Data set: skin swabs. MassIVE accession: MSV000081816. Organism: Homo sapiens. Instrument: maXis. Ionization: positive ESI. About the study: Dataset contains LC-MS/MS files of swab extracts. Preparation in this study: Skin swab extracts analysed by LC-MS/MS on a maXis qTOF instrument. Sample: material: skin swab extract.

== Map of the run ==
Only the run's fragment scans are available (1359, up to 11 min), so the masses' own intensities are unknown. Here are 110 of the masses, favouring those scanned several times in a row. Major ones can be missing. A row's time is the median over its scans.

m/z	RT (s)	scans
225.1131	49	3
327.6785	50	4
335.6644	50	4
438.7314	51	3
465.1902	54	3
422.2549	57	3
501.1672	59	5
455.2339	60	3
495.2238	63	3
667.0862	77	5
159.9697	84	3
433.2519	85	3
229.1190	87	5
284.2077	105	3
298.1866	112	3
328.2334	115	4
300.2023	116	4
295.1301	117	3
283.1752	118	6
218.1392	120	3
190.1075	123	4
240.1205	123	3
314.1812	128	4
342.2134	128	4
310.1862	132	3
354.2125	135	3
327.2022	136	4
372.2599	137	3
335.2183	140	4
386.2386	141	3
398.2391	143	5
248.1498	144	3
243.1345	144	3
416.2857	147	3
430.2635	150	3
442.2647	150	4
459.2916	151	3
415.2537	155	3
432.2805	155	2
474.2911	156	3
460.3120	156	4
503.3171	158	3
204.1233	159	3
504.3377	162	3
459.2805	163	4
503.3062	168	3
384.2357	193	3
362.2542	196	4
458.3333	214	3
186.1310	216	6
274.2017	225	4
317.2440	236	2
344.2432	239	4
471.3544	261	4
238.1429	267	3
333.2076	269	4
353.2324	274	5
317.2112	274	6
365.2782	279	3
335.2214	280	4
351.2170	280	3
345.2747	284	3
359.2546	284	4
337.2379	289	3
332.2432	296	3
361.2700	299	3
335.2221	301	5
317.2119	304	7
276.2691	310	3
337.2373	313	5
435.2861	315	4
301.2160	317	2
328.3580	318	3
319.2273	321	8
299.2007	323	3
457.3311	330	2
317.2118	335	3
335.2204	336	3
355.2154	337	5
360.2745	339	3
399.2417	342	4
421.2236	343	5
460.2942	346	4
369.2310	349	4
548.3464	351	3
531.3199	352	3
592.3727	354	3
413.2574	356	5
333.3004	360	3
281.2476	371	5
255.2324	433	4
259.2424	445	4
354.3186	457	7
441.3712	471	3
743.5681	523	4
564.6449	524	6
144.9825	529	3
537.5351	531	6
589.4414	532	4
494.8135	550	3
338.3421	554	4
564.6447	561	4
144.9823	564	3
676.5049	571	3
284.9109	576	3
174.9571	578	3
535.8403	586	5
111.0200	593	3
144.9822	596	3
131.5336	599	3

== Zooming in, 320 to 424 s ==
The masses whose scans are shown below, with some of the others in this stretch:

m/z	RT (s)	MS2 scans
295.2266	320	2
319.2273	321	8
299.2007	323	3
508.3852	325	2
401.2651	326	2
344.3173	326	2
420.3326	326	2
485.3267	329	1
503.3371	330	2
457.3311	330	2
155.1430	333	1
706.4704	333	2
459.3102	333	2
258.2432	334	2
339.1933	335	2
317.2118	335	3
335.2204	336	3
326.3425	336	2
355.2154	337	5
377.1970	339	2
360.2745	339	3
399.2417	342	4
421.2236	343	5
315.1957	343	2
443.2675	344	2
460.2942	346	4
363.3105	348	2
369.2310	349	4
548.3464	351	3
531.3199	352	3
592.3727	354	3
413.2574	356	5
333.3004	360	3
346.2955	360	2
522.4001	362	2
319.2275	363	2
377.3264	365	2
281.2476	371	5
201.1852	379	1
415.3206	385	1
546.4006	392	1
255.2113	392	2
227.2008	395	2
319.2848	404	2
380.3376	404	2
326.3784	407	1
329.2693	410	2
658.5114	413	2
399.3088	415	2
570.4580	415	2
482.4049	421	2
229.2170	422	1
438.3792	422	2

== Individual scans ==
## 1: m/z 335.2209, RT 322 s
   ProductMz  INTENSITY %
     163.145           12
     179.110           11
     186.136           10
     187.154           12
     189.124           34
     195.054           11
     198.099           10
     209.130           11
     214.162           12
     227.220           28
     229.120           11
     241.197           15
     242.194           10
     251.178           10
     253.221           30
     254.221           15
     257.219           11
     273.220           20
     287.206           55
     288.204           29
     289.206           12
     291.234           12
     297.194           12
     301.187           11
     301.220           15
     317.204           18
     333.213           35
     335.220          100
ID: Best ion formula, uncertain: C20H31O4+. Some main peaks are unassigned, so the spectrum may be mixed.

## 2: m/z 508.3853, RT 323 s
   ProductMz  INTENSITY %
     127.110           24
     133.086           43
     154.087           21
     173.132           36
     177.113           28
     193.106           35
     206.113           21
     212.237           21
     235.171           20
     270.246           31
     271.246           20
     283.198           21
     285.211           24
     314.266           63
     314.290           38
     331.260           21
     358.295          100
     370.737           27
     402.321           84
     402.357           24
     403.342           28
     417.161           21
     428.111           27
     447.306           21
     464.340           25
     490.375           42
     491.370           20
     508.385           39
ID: Neutral losses: H2O to 490.375.

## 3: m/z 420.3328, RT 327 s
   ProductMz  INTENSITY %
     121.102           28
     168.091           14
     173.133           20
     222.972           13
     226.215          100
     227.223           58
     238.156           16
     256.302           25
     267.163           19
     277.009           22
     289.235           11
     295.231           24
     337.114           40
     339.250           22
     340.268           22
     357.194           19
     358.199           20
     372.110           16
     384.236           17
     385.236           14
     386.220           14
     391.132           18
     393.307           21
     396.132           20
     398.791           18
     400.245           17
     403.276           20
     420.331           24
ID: Best ion formula, uncertain: C22H46NO6+. A better scan would help confirm this.

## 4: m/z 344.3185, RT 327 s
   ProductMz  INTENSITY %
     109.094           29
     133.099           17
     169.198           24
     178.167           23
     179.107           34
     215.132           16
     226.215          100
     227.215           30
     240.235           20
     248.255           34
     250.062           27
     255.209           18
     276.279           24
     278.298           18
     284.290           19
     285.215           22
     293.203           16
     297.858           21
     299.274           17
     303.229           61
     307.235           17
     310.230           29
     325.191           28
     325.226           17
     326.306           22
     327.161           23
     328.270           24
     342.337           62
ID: A weak lead: Cer 20:0;O2, C20H41NO3, [M+H]+. Some main peaks are unassigned, so the spectrum may be mixed.

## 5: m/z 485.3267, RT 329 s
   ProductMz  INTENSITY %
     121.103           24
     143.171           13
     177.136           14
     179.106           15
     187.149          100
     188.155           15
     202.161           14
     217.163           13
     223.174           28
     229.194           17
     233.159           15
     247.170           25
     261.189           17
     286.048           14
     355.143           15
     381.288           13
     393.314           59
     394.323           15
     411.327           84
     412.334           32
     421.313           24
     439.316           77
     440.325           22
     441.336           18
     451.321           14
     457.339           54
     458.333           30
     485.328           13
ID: Composition C30H45O5+; not identified further.
Assigned peaks: 121.103: C9H13+ | 179.106: C11H15O2+ | 187.149: C14H19+ | 229.194: C17H25+ | 247.170: C16H23O2+ | 393.314: C28H41O+ (loss of C2H4O4) | 411.327: C28H43O2+ (loss of C2H2O3) | 421.313: C29H41O2+ (loss of CH2O2 + H2O) | 439.316: C29H43O3+ (loss of CH2O2) | 441.336: C29H45O3+ (loss of CO2) | 485.328: C30H45O5+ precursor

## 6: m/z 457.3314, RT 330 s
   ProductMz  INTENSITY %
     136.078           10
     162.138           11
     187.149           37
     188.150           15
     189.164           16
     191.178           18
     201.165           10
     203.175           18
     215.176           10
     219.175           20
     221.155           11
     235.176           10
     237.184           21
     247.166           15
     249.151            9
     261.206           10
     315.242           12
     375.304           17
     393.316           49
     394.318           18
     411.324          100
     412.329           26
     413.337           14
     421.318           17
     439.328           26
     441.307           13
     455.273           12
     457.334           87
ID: Best ion formula, uncertain: C29H45O4+.
Assigned peaks: 187.149: C14H19+ | 189.164: C14H21+ | 191.178: C14H23+ | 201.165: C15H21+ | 219.175: C15H23O+ | 221.155: C14H21O2+ | 237.184: C15H25O2+ | 247.166: C16H23O2+ | 261.206: C14H29O4+ (loss of C15H16) | 375.304: C28H39+ | 393.316: C28H41O+ (loss of CH2O2 + H2O) | 411.324: C28H43O2+ (loss of CH2O2) | 413.337: C28H45O2+ (loss of CO2) | 457.334: C29H45O4+ precursor

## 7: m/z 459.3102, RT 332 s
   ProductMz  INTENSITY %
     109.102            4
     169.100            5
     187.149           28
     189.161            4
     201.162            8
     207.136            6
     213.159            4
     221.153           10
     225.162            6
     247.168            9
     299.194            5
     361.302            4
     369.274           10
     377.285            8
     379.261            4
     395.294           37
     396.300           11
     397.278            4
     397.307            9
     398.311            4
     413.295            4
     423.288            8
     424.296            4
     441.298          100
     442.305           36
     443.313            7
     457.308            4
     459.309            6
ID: Best ion formula, uncertain: C28H43O5+. A better scan would help confirm this.
Assigned peaks: 109.102: C8H13+ | 169.100: C13H13+ | 187.149: C14H19+ | 189.161: C14H21+ | 201.162: C15H21+ | 207.136: C13H19O2+ | 221.153: C14H21O2+ | 225.162: C17H21+ | 247.168: C16H23O2+ | 377.285: C27H37O+ | 379.261: C26H35O2+ | 395.294: C27H39O2+ (loss of CH2O2 + H2O) | 397.307: C27H41O2+ (loss of CH2O3) | 423.288: C28H39O3+ (loss of 2 H2O) | 441.298: C28H41O4+ (loss of H2O) | 459.309: C28H43O5+ precursor

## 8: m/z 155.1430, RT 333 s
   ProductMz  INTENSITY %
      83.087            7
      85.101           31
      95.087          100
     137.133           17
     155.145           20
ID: Likely formula C10H18O ([M+H]+, ion C10H19O+).
Assigned peaks: 85.101: C6H13+ (loss of C4H6O) | 95.087: C7H11+ (loss of C3H8O) | 137.133: C10H17+ (loss of H2O) | 155.145: C10H19O+ precursor

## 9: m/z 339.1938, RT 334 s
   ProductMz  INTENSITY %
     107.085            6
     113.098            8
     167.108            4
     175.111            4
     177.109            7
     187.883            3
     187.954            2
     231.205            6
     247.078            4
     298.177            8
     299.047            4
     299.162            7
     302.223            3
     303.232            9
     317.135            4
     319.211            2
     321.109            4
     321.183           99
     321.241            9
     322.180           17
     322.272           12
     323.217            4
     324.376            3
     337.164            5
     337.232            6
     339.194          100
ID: Likely formula C20H28O3 ([M+Na]+, ion C20H28NaO3+).
Assigned peaks: 107.085: C8H11+ | 113.098: C7H13O+ | 167.108: C10H15O2+ (loss of C10H13NaO) | 321.183: C20H26NaO2+ (loss of H2O) | 339.194: C20H28NaO3+ precursor
Chance of each structure for C20H28O3 [M+Na]+: 0.35 CC(C)(O)c1ccc2c(c1)CCC1C(C)(C(=O)O)CCCC21C | 0.65 none of these

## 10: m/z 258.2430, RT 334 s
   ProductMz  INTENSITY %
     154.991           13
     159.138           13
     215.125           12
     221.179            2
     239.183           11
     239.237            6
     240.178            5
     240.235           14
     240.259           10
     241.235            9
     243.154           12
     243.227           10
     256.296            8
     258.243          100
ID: Best ion formula, uncertain: C15H32NO2+.

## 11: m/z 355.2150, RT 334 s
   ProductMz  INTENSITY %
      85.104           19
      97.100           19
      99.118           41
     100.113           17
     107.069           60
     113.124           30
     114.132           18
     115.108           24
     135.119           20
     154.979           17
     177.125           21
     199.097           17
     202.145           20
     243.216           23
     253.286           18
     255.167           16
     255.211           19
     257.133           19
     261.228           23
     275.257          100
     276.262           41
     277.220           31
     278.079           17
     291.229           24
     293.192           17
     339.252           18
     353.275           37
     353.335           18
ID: Best ion formula, uncertain: C16H35O6S+. This ion alone may not settle the call.

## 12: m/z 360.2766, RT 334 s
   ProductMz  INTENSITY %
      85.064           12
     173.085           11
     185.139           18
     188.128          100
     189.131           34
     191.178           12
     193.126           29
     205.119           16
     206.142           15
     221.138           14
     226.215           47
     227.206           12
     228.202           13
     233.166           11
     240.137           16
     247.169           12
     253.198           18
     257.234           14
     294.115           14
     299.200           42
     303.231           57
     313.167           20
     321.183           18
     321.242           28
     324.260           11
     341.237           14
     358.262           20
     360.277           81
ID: Composition C19H38NO5+; not identified further. A better scan would help confirm this.

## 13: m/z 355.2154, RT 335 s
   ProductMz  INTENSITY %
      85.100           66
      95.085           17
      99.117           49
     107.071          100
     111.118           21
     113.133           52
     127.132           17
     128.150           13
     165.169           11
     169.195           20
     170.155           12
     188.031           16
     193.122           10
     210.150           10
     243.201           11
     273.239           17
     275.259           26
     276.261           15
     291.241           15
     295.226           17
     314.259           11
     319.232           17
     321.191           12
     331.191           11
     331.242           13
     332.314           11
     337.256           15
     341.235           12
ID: Likely formula C16H34O6S ([M+H]+, ion C16H35O6S+). This ion alone may not settle the call.
Assigned peaks: 85.100: C6H13+ | 95.085: C7H11+ | 99.117: C7H15+ | 107.071: C4H11O3+ | 111.118: C8H15+ | 113.133: C8H17+ | 169.195: C12H25+ (loss of C4H10O6S) | 193.122: C12H17O2+ | 273.239: C16H33O3+ (loss of H2O3S) | 275.259: C16H35O3+ (loss of SO3)

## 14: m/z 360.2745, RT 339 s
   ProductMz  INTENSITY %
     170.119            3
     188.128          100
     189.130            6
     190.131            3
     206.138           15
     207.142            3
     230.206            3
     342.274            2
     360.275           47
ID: Likely formula C19H37NO5 ([M+H]+, ion C19H38NO5+). Class: Fatty Acyls.
Assigned peaks: 188.128: C9H18NO3+ (loss of C10H20O2) | 206.138: C9H20NO4+ (loss of C10H18O) | 360.275: C19H38NO5+ precursor
Chance of each structure for C19H37NO5 [M+H]+: 0.18 CCCCCCCCCC(=O)OCCCNC(=O)C(O)C(C)(C)CO (in silico) | 0.82 none of these

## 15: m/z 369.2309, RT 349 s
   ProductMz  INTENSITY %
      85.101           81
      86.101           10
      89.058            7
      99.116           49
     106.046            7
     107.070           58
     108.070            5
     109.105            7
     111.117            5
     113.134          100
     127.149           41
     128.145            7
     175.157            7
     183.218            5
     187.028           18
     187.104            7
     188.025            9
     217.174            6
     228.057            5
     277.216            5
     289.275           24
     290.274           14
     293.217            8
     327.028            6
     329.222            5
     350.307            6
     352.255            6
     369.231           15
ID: Likely formula C17H36O6S ([M+H]+, ion C17H37O6S+). Class: Organic sulfuric acids and derivatives.
Assigned peaks: 85.101: C6H13+ | 99.116: C7H15+ | 107.070: C4H11O3+ | 111.117: C8H15+ | 113.134: C8H17+ | 127.149: C9H19+ | 187.028: C4H11O6S+ (loss of C13H26) | 289.275: C17H37O3+ (loss of SO3) | 293.217: C15H33O3S+ (loss of C2H4O3) | 369.231: C17H37O6S+ precursor
Chance of each structure for C17H36O6S [M+H]+: 0.27 2-(2-tridecoxyethoxy)ethyl hydrogen sulfate, CCCCCCCCCCCCCOCCOCCOS(=O)(=O)O | 0.07 2-(2-tridecan-2-yloxyethoxy)ethyl hydrogen sulfate, CCCCCCCCCCCC(C)OCCOCCOS(=O)(=O)O | 0.66 none of these

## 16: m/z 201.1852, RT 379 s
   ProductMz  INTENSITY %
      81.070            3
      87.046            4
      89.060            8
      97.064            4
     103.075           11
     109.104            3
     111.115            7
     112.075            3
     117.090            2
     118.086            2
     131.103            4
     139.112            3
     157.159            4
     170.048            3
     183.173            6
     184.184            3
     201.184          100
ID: Likely formula C12H24O2 ([M+H]+, ion C12H25O2+).
Assigned peaks: 81.070: C6H9+ | 97.064: C6H9O+ | 103.075: C5H11O2+ (loss of C7H14) | 111.115: C8H15+ (loss of C4H10O2) | 117.090: C6H13O2+ (loss of C6H12) | 139.112: C9H15O+ | 157.159: C10H21O+ (loss of C2H4O) | 183.173: C12H23O+ (loss of H2O) | 201.184: C12H25O2+ precursor
Chance of each structure for C12H24O2 [M+H]+: 0.28 Decyl acetate, CCCCCCCCCCOC(C)=O | 0.13 Dodecanoic acid, CCCCCCCCCCCC(=O)O | 0.10 Methyl undecanoate, CCCCCCCCCCC(=O)OC | 0.49 none of these

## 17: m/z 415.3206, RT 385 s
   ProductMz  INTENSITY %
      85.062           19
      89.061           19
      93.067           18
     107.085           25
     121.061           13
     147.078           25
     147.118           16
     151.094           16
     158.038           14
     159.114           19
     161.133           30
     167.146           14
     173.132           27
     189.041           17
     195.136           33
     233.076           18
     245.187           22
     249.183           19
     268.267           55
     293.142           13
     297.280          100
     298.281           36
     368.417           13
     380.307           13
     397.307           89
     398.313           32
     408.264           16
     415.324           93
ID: Composition C27H43O3+; not identified further.
Assigned peaks: 107.085: C8H11+ | 147.118: C11H15+ | 161.133: C12H17+ | 173.132: C13H17+ | 195.136: C12H19O2+ | 245.187: C17H25O+ (loss of C10H18O2) | 249.183: C16H25O2+ (loss of C11H18O) | 297.280: C19H37O2+ (loss of C8H6O) | 397.307: C27H41O2+ (loss of H2O) | 415.324: C27H43O3+ precursor
Chance of each structure for C27H42O3 [M+H]+: 0.08 delta7-Dafachronic acid, CC(CCCC(C)C1CCC2C3=CCC4CC(=O)CCC4(C)C3CCC21C)C(=O)O | 0.03 25-hydroxy-24-oxocalciol, C=C1CCC(O)CC1=CC=C1CCCC2(C)C1CCC2C(C)CCC(=O)C(C)(C)O | 0.89 none of these

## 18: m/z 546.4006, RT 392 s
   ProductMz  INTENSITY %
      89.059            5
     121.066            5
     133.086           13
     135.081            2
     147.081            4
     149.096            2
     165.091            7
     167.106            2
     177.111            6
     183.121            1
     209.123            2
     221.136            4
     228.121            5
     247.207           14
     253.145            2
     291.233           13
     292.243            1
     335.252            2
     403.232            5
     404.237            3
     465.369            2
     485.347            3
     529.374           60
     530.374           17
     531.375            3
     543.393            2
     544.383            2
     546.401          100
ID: Likely formula C29H52O8 ([M+NH4]+, ion C29H56NO8+). Class: Benzene and substituted derivatives.
Assigned peaks: 121.066: C8H9O+ | 147.081: C10H11O+ | 149.096: C10H13O+ | 165.091: C10H13O2+ | 228.121: C11H18NO4+ | 247.207: C17H27O+ | 291.233: C19H31O2+ | 403.232: C20H35O8+ (loss of C9H21N) | 485.347: C27H49O7+ (loss of C2H7NO) | 529.374: C29H53O8+ (loss of NH3) | 546.401: C29H56NO8+ precursor
Chance of each structure for C29H52O8 [M+NH4]+: 0.31 CCCCCCC(C)(C)c1ccc(OCCOCCOCCOCCOCCOCCOCCO)cc1 | 0.15 CCCCCCCCCc1ccc(OCCOCCOCCOCCOCCOCCOCCO)cc1 | 0.05 CCC(C)CCC(CC)c1ccc(OCCOCCOCCOCCOCCOCCOCCO)cc1 | 0.04 CC(C)CCCCCCc1ccc(OCCOCCOCCOCCOCCOCCOCCO)cc1 | 0.45 none of these

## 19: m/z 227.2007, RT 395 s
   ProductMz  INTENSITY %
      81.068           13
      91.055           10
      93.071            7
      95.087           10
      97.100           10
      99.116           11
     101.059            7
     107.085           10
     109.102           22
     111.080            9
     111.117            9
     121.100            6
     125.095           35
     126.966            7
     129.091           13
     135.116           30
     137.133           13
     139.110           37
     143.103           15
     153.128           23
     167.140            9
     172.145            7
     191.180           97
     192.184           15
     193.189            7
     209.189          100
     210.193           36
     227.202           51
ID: Likely formula C14H26O2 ([M+H]+, ion C14H27O2+).
Assigned peaks: 81.068: C6H9+ (loss of C8H18O2) | 91.055: C7H7+ | 93.071: C7H9+ | 95.087: C7H11+ (loss of C7H16O2) | 97.100: C7H13+ (loss of C7H14O2) | 99.116: C7H15+ (loss of C7H12O2) | 101.059: C5H9O2+ (loss of C9H18) | 107.085: C8H11+ | 109.102: C8H13+ (loss of C6H14O2) | 111.080: C7H11O+ (loss of C7H16O) | 111.117: C8H15+ (loss of C6H12O2) | 121.100: C9H13+ | 125.095: C8H13O+ (loss of C6H14O) | 129.091: C7H13O2+ (loss of C7H14) | 137.133: C10H17+ (loss of C4H10O2) | 153.128: C10H17O+ (loss of C4H10O) | 191.180: C14H23+ (loss of 2 H2O) | 209.189: C14H25O+ (loss of H2O) | 227.202: C14H27O2+ precursor

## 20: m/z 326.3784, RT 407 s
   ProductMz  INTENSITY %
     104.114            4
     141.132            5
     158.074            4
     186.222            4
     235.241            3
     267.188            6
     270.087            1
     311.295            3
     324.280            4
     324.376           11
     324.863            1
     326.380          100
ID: Best ion formula, uncertain: C22H48N+.

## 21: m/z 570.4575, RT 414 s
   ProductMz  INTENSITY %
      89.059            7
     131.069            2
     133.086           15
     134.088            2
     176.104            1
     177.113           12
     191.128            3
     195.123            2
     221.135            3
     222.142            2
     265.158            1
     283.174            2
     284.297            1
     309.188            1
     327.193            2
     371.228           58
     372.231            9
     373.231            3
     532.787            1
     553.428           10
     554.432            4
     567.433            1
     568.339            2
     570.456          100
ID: Likely formula C29H60O9 ([M+NH4]+, ion C29H64NO9+).
Assigned peaks: 89.059: C4H9O2+ | 133.086: C6H13O3+ | 177.113: C8H17O4+ | 191.128: C9H19O4+ | 283.174: C12H27O7+ | 371.228: C16H35O9+ (loss of C13H29N) | 553.428: C29H61O9+ (loss of NH3) | 570.456: C29H64NO9+ precursor
Chance of each structure for C29H60O9 [M+NH4]+: 0.23 CCCCCCCCCCCC(C)OCCOCCOCCOCCOCCOCCOCCOCCO | 0.06 CCCCCCCCCCCCCOCCOCCOCCOCCOCCOCCOCCOCCO | 0.03 CCCCCCC(CCCCCC)OCCOCCOCCOCCOCCOCCOCCOCCO (in silico) | 0.68 none of these

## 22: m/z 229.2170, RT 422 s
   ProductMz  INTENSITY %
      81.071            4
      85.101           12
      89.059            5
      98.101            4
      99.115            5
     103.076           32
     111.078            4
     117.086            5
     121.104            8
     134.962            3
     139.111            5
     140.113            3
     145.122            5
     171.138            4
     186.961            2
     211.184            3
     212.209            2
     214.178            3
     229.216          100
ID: Likely formula C14H28O2 ([M+H]+, ion C14H29O2+).
Assigned peaks: 81.071: C6H9+ | 85.101: C6H13+ (loss of C8H16O2) | 99.115: C7H15+ (loss of C7H14O2) | 103.076: C5H11O2+ (loss of C9H18) | 111.078: C7H11O+ | 145.122: C8H17O2+ (loss of C6H12) | 171.138: C10H19O2+ (loss of C4H10) | 229.216: C14H29O2+ precursor
Chance of each structure for C14H28O2 [M+H]+: 0.36 Ethyl dodecanoate, CCCCCCCCCCCC(=O)OCC | 0.21 Methyl tridecanoate, CCCCCCCCCCCCC(=O)OC | 0.12 Dodecyl acetate, CCCCCCCCCCCCOC(C)=O | 0.31 none of these

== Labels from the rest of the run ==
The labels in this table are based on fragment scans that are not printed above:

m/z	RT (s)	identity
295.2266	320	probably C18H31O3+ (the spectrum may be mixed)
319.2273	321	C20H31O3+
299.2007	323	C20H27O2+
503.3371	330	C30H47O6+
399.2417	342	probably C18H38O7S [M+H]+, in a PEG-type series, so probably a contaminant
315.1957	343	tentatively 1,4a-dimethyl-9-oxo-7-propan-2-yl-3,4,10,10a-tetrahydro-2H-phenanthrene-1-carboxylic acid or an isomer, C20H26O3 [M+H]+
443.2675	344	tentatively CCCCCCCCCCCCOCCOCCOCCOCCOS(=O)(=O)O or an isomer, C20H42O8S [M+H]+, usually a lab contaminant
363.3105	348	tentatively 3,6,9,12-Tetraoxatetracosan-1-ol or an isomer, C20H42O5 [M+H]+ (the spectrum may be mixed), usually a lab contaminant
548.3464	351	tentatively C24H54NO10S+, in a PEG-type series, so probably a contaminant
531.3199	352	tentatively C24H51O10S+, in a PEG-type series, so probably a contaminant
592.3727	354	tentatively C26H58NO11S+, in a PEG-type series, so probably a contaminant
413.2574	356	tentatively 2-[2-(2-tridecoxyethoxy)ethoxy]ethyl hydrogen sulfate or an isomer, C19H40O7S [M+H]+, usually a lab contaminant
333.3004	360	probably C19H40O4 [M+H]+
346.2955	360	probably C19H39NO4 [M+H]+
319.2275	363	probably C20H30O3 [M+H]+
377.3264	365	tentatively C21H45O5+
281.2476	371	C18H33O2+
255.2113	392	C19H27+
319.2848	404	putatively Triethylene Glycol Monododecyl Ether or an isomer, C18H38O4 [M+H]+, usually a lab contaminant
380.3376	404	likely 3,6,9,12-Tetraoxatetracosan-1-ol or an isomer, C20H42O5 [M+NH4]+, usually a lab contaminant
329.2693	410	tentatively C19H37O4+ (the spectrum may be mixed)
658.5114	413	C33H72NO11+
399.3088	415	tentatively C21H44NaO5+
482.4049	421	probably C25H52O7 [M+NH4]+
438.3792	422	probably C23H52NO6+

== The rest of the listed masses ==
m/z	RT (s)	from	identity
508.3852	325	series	likely a PEG-type polymer or detergent, in a series with steps of C2H4O
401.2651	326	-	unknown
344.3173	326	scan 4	tentatively Cer 20:0;O2, C20H41NO3 [M+H]+ (the spectrum may be mixed)
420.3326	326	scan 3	tentatively C22H46NO6+, in a PEG-type series, so probably a contaminant
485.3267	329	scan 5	C30H45O5+
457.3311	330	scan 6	tentatively C29H45O4+
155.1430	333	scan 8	probably C10H18O [M+H]+
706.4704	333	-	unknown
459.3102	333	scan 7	tentatively C28H43O5+
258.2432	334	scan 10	tentatively C15H32NO2+
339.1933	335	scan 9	probably C20H28O3 [M+Na]+
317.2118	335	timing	probably [M+H]+ of the molecule that gives 339.1933 (C20H28O3)
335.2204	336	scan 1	tentatively C20H31O4+ (the spectrum may be mixed)
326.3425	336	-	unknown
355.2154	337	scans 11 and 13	probably C16H34O6S [M+H]+, in a PEG-type series, so probably a contaminant
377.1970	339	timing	probably [M+Na]+ of the molecule that gives 355.2154 (C16H34O6S), in a PEG-type series, so probably a contaminant
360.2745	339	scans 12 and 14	probably C19H37NO5 [M+H]+
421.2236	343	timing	probably [M+Na]+ of the molecule that gives 399.2417 (C18H38O7S), in a PEG-type series, so probably a contaminant
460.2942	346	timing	probably [M+NH4]+ of the molecule that gives 443.2675 (tentatively CCCCCCCCCCCCOCCOCCOCCOCCOS(=O)(=O)O or an isomer), usually a lab contaminant
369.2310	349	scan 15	probably C17H36O6S [M+H]+, in a PEG-type series, so probably a contaminant
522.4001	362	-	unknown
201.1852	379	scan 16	probably C12H24O2 [M+H]+
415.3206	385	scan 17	C27H43O3+
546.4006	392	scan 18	probably C29H52O8 [M+NH4]+
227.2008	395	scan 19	probably C14H26O2 [M+H]+
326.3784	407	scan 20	tentatively C22H48N+
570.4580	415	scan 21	probably C29H60O9 [M+NH4]+
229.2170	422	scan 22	probably C14H28O2 [M+H]+

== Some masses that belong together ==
- At 335 s, 2 masses probably come from one molecule, C20H28O3: 339.1933 [M+Na]+ and 317.2118 [M+H]+.
- At 337 s, 2 masses probably come from one molecule, C16H34O6S, in a PEG-type series, so probably a contaminant: 355.2154 [M+H]+ and 377.1970 [M+Na]+.
- At 342 s, 2 masses probably come from one molecule, C18H38O7S, in a PEG-type series, so probably a contaminant: 399.2417 [M+H]+ and 421.2236 [M+Na]+.
- At 344 s, 2 masses probably come from one molecule, tentatively CCCCCCCCCCCCOCCOCCOCCOCCOS(=O)(=O)O or an isomer (C20H42O8S), usually a lab contaminant: 443.2675 [M+H]+ and 460.2942 [M+NH4]+.